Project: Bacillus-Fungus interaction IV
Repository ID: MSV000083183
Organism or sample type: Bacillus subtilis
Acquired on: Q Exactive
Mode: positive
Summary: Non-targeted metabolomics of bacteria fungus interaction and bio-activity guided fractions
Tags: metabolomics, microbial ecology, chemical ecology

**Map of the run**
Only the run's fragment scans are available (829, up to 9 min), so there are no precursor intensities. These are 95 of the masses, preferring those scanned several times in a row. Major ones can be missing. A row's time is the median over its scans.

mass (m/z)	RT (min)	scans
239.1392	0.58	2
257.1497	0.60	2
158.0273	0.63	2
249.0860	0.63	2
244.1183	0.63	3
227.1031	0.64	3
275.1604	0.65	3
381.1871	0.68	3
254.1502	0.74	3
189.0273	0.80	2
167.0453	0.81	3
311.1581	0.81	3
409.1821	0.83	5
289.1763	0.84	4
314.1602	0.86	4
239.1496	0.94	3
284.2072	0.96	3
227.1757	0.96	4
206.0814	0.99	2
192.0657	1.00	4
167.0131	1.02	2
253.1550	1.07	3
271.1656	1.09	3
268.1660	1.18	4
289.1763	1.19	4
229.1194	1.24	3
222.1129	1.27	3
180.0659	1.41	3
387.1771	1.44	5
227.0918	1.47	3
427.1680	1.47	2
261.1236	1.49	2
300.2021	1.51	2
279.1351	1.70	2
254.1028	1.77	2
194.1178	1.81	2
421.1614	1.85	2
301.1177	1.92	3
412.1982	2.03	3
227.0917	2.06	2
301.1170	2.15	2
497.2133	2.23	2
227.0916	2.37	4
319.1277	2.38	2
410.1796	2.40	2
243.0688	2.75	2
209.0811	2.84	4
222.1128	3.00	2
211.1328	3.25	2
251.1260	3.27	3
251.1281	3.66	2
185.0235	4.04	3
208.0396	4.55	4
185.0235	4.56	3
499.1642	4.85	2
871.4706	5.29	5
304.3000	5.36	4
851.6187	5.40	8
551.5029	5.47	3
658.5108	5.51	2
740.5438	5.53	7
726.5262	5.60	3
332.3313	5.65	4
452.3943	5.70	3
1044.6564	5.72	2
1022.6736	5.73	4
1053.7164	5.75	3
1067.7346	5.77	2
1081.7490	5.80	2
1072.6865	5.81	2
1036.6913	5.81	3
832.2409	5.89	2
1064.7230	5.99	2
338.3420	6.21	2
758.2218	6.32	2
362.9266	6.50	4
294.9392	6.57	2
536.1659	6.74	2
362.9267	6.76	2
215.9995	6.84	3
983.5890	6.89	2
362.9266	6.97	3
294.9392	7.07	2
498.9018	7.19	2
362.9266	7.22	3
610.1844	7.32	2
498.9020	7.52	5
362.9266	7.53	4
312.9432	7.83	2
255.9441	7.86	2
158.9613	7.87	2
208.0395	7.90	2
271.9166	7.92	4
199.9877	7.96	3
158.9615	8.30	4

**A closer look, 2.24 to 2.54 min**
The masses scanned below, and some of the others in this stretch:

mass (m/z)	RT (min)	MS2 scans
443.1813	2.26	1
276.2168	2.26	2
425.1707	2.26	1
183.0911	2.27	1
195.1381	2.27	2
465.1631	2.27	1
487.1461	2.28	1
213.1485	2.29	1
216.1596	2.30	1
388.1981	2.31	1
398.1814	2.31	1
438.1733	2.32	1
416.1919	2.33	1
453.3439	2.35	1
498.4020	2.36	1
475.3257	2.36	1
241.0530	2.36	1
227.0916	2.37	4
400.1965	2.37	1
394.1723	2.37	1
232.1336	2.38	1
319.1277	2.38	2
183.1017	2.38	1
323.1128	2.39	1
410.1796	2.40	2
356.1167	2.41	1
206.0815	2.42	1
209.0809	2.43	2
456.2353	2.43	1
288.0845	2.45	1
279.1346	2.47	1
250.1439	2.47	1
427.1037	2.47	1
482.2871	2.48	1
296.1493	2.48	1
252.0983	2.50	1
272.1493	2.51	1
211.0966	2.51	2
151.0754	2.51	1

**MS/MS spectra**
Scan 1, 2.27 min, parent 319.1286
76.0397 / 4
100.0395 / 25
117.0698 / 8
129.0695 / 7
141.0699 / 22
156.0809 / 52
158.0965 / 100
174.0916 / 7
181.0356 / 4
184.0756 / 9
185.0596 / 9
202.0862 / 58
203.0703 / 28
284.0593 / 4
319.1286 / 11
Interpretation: Best ion formula, uncertain: C16H19N2O5+. This ion alone may not settle the call.
Peak assignments:
  319.1286 precursor
  203.0703 C12H11O3+ (C4H8N2O2 lost)
  202.0862 C12H12NO2+ (C4H7NO3 lost)
  185.0596 C12H9O2+ (C4H10N2O3 lost)
  184.0756 C12H10NO+ (C4H9NO4 lost)
  174.0916 C11H12NO+ (C5H7NO4 lost)
  158.0965 C11H12N+ (C5H7NO5 lost)
  156.0809 C11H10N+ (C5H9NO5 lost)
  141.0699 C11H9+ (C5H10N2O5 lost)
  129.0695 C10H9+ (C6H10N2O5 lost)
  117.0698 C9H9+
  100.0395 C4H6NO2+
  76.0397 C2H6NO2+

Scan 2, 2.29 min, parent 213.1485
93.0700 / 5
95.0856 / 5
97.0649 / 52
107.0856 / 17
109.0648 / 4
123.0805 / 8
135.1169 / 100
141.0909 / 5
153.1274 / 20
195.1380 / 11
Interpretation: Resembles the [M+H]+ spectrum of delta-Decalactone (CCCCCC1CCCC(=O)O1, m/z 171.1380); the precursor differs by +C2H2O. Ion C12H21O3+, neutral C12H20O3. Most simply an acetyl group added, position undetermined. The formula is firmer than the structure.
Peak assignments:
  195.1380 C12H19O2+ (H2O lost)
  153.1274 C10H17O+ (C2H4O2 lost)
  141.0909 C8H13O2+ (C4H8O lost)
  135.1169 C10H15+ (C2H6O3 lost)
  123.0805 C8H11O+ (C4H10O2 lost)
  107.0856 C8H11+ (C4H10O3 lost)
  97.0649 C6H9O+ (C6H12O2 lost)
  95.0856 C7H11+ (C5H10O3 lost)
  93.0700 C7H9+ (C5H12O3 lost)

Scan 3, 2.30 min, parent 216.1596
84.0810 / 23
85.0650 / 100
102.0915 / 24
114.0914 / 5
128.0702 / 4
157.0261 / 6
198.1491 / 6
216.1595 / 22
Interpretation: C11H22NO3+; most likely C11H21NO3 as [M+H]+. No structure assigned.
Peak assignments:
  216.1595 precursor
  198.1491 C11H20NO2+ (H2O lost)
  128.0702 C6H10NO2+ (C5H12O lost)
  114.0914 C6H12NO+ (C5H10O2 lost)
  102.0915 C5H12NO+ (C6H10O2 lost)
  85.0650 C5H9O+ (C6H13NO2 lost)
  84.0810 C5H10N+ (C6H12O3 lost)

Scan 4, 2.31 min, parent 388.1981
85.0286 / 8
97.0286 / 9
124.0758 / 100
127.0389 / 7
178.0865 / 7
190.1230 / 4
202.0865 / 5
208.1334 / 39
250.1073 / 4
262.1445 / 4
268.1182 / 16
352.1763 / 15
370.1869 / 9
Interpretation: Formula candidates: C18H30NO8+ 0.40. Mass differences fit 2 H2O to 352.1763. Small ions: 127.0389 C6H7O3+, 124.0758 C7H10NO+, 97.0286 C5H5O2+, 85.0286 C4H5O2+.

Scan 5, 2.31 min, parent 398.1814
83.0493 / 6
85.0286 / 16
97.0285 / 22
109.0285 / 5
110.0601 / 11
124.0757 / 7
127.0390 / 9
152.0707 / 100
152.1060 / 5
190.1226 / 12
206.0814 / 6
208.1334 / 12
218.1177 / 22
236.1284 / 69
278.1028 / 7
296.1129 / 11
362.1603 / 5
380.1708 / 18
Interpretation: Composition C19H28NO8+; not identified further.
Peak assignments:
  380.1708 C19H26NO7+ (H2O lost)
  362.1603 C19H24NO6+ (2 H2O lost)
  296.1129 C14H18NO6+ (C5H10O2 lost)
  278.1028 C14H16NO5+ (C5H12O3 lost)
  236.1284 C13H18NO3+ (C6H10O5 lost)
  218.1177 C13H16NO2+ (C6H12O6 lost)
  208.1334 C12H18NO2+ (C7H10O6 lost)
  206.0814 C11H12NO3+ (C8H16O5 lost)
  190.1226 C12H16NO+
  152.0707 C8H10NO2+
  127.0390 C6H7O3+
  124.0757 C7H10NO+
  110.0601 C6H8NO+
  109.0285 C6H5O2+
  97.0285 C5H5O2+
  85.0286 C4H5O2+
  83.0493 C5H7O+

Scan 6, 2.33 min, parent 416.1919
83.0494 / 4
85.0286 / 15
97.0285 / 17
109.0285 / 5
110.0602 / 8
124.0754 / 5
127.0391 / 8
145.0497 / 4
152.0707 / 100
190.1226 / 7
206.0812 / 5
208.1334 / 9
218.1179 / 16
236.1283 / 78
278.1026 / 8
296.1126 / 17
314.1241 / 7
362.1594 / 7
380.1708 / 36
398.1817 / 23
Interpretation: Composition C19H30NO9+; not identified further.
Peak assignments:
  398.1817 C19H28NO8+ (H2O lost)
  380.1708 C19H26NO7+ (2 H2O lost)
  362.1594 C19H24NO6+ (3 H2O lost)
  314.1241 C14H20NO7+ (C5H10O2 lost)
  296.1126 C14H18NO6+ (C5H12O3 lost)
  236.1283 C13H18NO3+ (C6H12O6 lost)
  218.1179 C13H16NO2+ (C6H14O7 lost)
  208.1334 C12H18NO2+
  206.0812 C11H12NO3+
  190.1226 C12H16NO+
  152.0707 C8H10NO2+
  145.0497 C6H9O4+
  127.0391 C6H7O3+
  124.0754 C7H10NO+
  110.0602 C6H8NO+
  109.0285 C6H5O2+
  97.0285 C5H5O2+
  85.0286 C4H5O2+
  83.0494 C5H7O+

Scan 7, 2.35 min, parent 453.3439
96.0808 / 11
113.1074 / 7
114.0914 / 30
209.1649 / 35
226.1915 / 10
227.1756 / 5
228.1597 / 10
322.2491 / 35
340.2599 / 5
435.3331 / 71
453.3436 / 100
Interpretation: Composition C24H45N4O4+; not identified further. Likely class: Lactams.
Peak assignments:
  453.3436 precursor
  435.3331 C24H43N4O3+ (H2O lost)
  340.2599 C18H34N3O3+ (C6H11NO lost)
  322.2491 C18H32N3O2+ (C6H13NO2 lost)
  228.1597 C12H22NO3+
  227.1756 C12H23N2O2+
  226.1915 C12H24N3O+
  209.1649 C12H21N2O+
  114.0914 C6H12NO+
  113.1074 C6H13N2+
  96.0808 C6H10N+

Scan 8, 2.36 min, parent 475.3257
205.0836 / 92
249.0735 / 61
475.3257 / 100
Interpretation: [M+Na]+ of C24H44N4O4, probably O=C1CCCCCNC(=O)CCCCCNC(=O)CCCCCNC(=O)CCCCCN1. Likely class: Lactams. This ion alone may not settle the call.
Peak assignments:
  475.3257 precursor
  205.0836 C10H14NaO3+

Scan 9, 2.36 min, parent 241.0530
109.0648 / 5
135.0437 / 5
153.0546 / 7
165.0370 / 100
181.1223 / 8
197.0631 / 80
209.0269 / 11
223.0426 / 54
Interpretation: Best ion formula, uncertain: C11H13O4S+.
Peak assignments:
  223.0426 C11H11O3S+ (H2O lost)
  209.0269 C10H9O3S+ (CH4O lost)
  197.0631 C10H13O2S+ (CO2 lost)
  165.0370 C9H9OS+ (C2H4O3 lost)
  153.0546 C8H9O3+ (C3H4OS lost)
  135.0437 C8H7O2+ (C3H6O2S lost)
  109.0648 C7H9O+ (C4H4O3S lost)

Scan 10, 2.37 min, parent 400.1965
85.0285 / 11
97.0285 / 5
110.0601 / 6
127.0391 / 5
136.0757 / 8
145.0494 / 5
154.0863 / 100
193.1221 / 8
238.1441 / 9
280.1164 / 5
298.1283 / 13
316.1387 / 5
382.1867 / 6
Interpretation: Best ion formula, uncertain: C19H30NO8+.
Peak assignments:
  382.1867 C19H28NO7+ (H2O lost)
  316.1387 C14H22NO7+ (C5H8O lost)
  298.1283 C14H20NO6+ (C5H10O2 lost)
  238.1441 C13H20NO3+ (C6H10O5 lost)
  193.1221 C12H17O2+
  154.0863 C8H12NO2+
  145.0494 C6H9O4+
  136.0757 C8H10NO+
  127.0391 C6H7O3+
  110.0601 C6H8NO+
  97.0285 C5H5O2+
  85.0285 C4H5O2+

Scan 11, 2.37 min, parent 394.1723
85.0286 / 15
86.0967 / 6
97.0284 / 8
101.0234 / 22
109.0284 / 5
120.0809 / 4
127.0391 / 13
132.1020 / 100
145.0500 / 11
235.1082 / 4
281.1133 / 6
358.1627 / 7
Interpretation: Formula candidates: C16H28NO10+ 0.11. Small ions: 145.0500 C6H9O4+, 132.1020 C6H14NO2+, 127.0391 C6H7O3+, 101.0234 C4H5O3+, 97.0284 C5H5O2+, 86.0967 C5H12N+, 85.0286 C4H5O2+.

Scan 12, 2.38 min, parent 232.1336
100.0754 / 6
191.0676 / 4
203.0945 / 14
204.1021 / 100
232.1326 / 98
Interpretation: C14H18NO2+; most likely C14H17NO2 as [M+H]+. No structure assigned.
Peak assignments:
  232.1326 precursor
  204.1021 C12H14NO2+ (C2H4 lost)
  203.0945 C12H13NO2+•
  100.0754 C5H10NO+ (C9H8O lost)
Ranked candidates for C14H17NO2 [M+H]+:
  16% 7-Diethylamino-4-methylcoumarin, CCN(CC)c1ccc2c(C)cc(=O)oc2c1
  84% none of these

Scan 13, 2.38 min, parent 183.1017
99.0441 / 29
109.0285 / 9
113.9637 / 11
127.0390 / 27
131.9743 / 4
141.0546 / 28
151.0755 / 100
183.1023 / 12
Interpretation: C10H15O3+; most likely C10H14O3 as [M+H]+. No structure assigned.
Peak assignments:
  183.1023 precursor
  151.0755 C9H11O2+ (CH4O lost)
  141.0546 C7H9O3+ (C3H6 lost)
  127.0390 C6H7O3+ (C4H8 lost)
  109.0285 C6H5O2+ (C4H10O lost)
  99.0441 C5H7O2+ (C5H8O lost)
Ranked candidates for C10H14O3 [M+H]+:
  11% methyl 2-methyl-5-propan-2-ylfuran-3-carboxylate, COC(=O)c1cc(C(C)C)oc1C
  7% methyl 5,5-dimethyl-3-oxocyclohexene-1-carboxylate, COC(=O)C1=CC(=O)CC(C)(C)C1
  82% none of these

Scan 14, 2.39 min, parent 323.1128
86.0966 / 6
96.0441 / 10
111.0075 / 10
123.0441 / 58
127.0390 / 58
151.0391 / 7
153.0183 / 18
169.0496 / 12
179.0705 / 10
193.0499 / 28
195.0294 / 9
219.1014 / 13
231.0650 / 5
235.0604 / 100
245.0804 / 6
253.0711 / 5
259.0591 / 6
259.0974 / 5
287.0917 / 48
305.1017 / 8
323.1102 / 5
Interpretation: Composition C16H19O7+; not identified further.
Peak assignments:
  323.1102 precursor
  305.1017 C16H17O6+ (H2O lost)
  287.0917 C16H15O5+ (2 H2O lost)
  259.0974 C15H15O4+ (CH2O2 + H2O lost)
  253.0711 C12H13O6+ (C4H6O lost)
  245.0804 C14H13O4+ (C2H6O3 lost)
  235.0604 C12H11O5+ (C4H8O2 lost)
  231.0650 C13H11O4+ (C3H8O3 lost)
  219.1014 C13H15O3+ (C3H4O4 lost)
  195.0294 C9H7O5+ (C7H12O2 lost)
  193.0499 C10H9O4+ (C6H10O3 lost)
  179.0705 C10H11O3+ (C6H8O4 lost)
  169.0496 C8H9O4+ (C8H10O3 lost)
  153.0183 C7H5O4+ (C9H14O3 lost)
  151.0391 C8H7O3+ (C8H12O4 lost)
  127.0390 C6H7O3+ (C10H12O4 lost)
  123.0441 C7H7O2+
  111.0075 C5H3O3+

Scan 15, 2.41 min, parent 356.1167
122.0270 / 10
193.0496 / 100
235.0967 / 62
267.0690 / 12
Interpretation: Composition C16H22NO6S+; not identified further. Likely class: Carboxylic acids and derivatives.
Peak assignments:
  267.0690 C13H15O4S+ (C3H7NO2 lost)
  235.0967 C13H15O4+ (C3H7NO2S lost)
  193.0496 C10H9O4+ (C6H13NO2S lost)
  122.0270 C3H8NO2S+

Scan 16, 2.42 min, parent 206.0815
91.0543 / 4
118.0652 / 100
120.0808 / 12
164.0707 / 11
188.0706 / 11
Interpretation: Composition C11H12NO3+; not identified further.
Peak assignments:
  188.0706 C11H10NO2+ (H2O lost)
  164.0707 C9H10NO2+ (C2H2O lost)
  120.0808 C8H10N+ (C3H2O3 lost)
  118.0652 C8H8N+ (C3H4O3 lost)
  91.0543 C7H7+ (C4H5NO3 lost)

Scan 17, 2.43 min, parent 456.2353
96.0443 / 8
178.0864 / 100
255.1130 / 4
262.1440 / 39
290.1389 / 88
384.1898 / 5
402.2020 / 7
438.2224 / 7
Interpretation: Best ion formula, uncertain: C21H34N3O8+. This ion alone may not settle the call.
Peak assignments:
  438.2224 C21H32N3O7+ (H2O lost)
  402.2020 C21H28N3O5+ (3 H2O lost)
  290.1389 C16H20NO4+ (C5H14N2O4 lost)
  262.1440 C15H20NO3+ (C6H14N2O5 lost)
  178.0864 C10H12NO2+
  96.0443 C5H6NO+

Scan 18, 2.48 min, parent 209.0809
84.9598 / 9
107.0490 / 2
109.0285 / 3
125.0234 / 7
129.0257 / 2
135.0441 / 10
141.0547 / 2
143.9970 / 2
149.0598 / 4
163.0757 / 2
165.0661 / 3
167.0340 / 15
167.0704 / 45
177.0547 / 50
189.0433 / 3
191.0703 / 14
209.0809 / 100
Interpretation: Composition C11H13O4+; not identified further.
Peak assignments:
  209.0809 precursor
  191.0703 C11H11O3+ (H2O lost)
  177.0547 C10H9O3+ (CH4O lost)
  167.0704 C9H11O3+ (C2H2O lost)
  167.0340 C8H7O4+ (C3H6 lost)
  163.0757 C10H11O2+ (CH2O2 lost)
  149.0598 C9H9O2+ (C2H4O2 lost)
  141.0547 C7H9O3+ (C4H4O lost)
  135.0441 C8H7O2+ (C3H6O2 lost)
  125.0234 C6H5O3+ (C5H8O lost)
  109.0285 C6H5O2+ (C5H8O2 lost)
  107.0490 C7H7O+ (C4H6O3 lost)

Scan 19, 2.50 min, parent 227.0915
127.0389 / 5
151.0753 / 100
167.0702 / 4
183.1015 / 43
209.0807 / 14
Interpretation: C11H15O5+; most likely C11H14O5 as [M+H]+. No structure assigned.
Peak assignments:
  209.0807 C11H13O4+ (H2O lost)
  183.1015 C10H15O3+ (CO2 lost)
  167.0702 C9H11O3+ (C2H4O2 lost)
  151.0753 C9H11O2+ (C2H4O3 lost)
  127.0389 C6H7O3+ (C5H8O2 lost)
Ranked candidates for C11H14O5 [M+H]+:
  18% COC1=CC(=O)OC2(C)OCC(C)C(O)=C12
  11% Sarracenin, COC(=O)C1=COC2OC3CC1C2C(C)O3
  6% COC(=O)C1=COC2OC3OC(C)CC2C13
  3% COC(=O)C1=COC(C)C2COC(=O)CC12
  62% none of these

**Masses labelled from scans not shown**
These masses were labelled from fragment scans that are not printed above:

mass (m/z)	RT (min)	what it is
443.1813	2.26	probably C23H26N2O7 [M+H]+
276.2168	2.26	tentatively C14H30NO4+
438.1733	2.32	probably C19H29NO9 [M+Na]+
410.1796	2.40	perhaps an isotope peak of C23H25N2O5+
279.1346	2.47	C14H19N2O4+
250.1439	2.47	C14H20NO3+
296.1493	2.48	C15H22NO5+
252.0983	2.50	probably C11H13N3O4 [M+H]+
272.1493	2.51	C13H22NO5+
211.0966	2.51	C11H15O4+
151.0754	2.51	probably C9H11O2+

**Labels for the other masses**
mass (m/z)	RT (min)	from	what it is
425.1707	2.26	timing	probably [M+H-H2O]+ of the molecule that gives 443.1813 (C23H26N2O7)
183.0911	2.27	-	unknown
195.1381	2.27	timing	probably [M+H-H2O]+ of the molecule that gives 213.1485 (C12H20O3)
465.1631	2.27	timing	probably [M+Na]+ of the molecule that gives 443.1813 (C23H26N2O7)
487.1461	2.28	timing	probably [M+2Na-H]+ of the molecule that gives 443.1813 (C23H26N2O7)
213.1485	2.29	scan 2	probably C12H20O3 [M+H]+
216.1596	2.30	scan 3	probably C11H21NO3 [M+H]+
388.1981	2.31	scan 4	unknown
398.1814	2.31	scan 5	C19H28NO8+
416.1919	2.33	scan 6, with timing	probably [M+H]+ of the molecule that gives 438.1733 (C19H29NO9)
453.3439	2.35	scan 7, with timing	probably [M+H]+ of the molecule that gives 475.3257 (likely O=C1CCCCCNC(=O)CCCCCNC(=O)CCCCCNC(=O)CCCCCN1), usually a lab contaminant
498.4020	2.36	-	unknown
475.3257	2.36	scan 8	likely O=C1CCCCCNC(=O)CCCCCNC(=O)CCCCCNC(=O)CCCCCN1, C24H44N4O4 [M+Na]+, usually a lab contaminant
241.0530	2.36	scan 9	tentatively C11H13O4S+
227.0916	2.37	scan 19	probably C11H14O5 [M+H]+
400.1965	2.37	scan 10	tentatively C19H30NO8+
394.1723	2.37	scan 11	unknown
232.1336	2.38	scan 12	probably C14H17NO2 [M+H]+
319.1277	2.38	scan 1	tentatively C16H19N2O5+
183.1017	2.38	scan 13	probably C10H14O3 [M+H]+
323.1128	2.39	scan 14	C16H19O7+
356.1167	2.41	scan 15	C16H22NO6S+
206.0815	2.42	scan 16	C11H12NO3+
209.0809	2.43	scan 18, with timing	probably [M+H-H2O]+ of the molecule that gives 227.0916 (C11H14O5)
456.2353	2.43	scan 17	tentatively C21H34N3O8+
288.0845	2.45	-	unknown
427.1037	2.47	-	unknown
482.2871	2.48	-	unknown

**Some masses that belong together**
- At 2.26 min, 4 masses probably come from one molecule, C23H26N2O7: 443.1813 [M+H]+, 465.1631 [M+Na]+, 425.1707 [M+H-H2O]+ and 487.1461 [M+2Na-H]+.
- At 2.29 min, 2 masses probably come from one molecule, C12H20O3: 213.1485 [M+H]+ and 195.1381 [M+H-H2O]+.
- At 2.32 min, 2 masses probably come from one molecule, C19H29NO9: 438.1733 [M+Na]+ and 416.1919 [M+H]+.
- At 2.36 min, 2 masses probably come from one molecule, likely O=C1CCCCCNC(=O)CCCCCNC(=O)CCCCCNC(=O)CCCCCN1 (C24H44N4O4), usually a lab contaminant: 475.3257 [M+Na]+ and 453.3439 [M+H]+.
- At 2.37 min, 2 masses probably come from one molecule, C11H14O5: 227.0916 [M+H]+ and 209.0809 [M+H-H2O]+.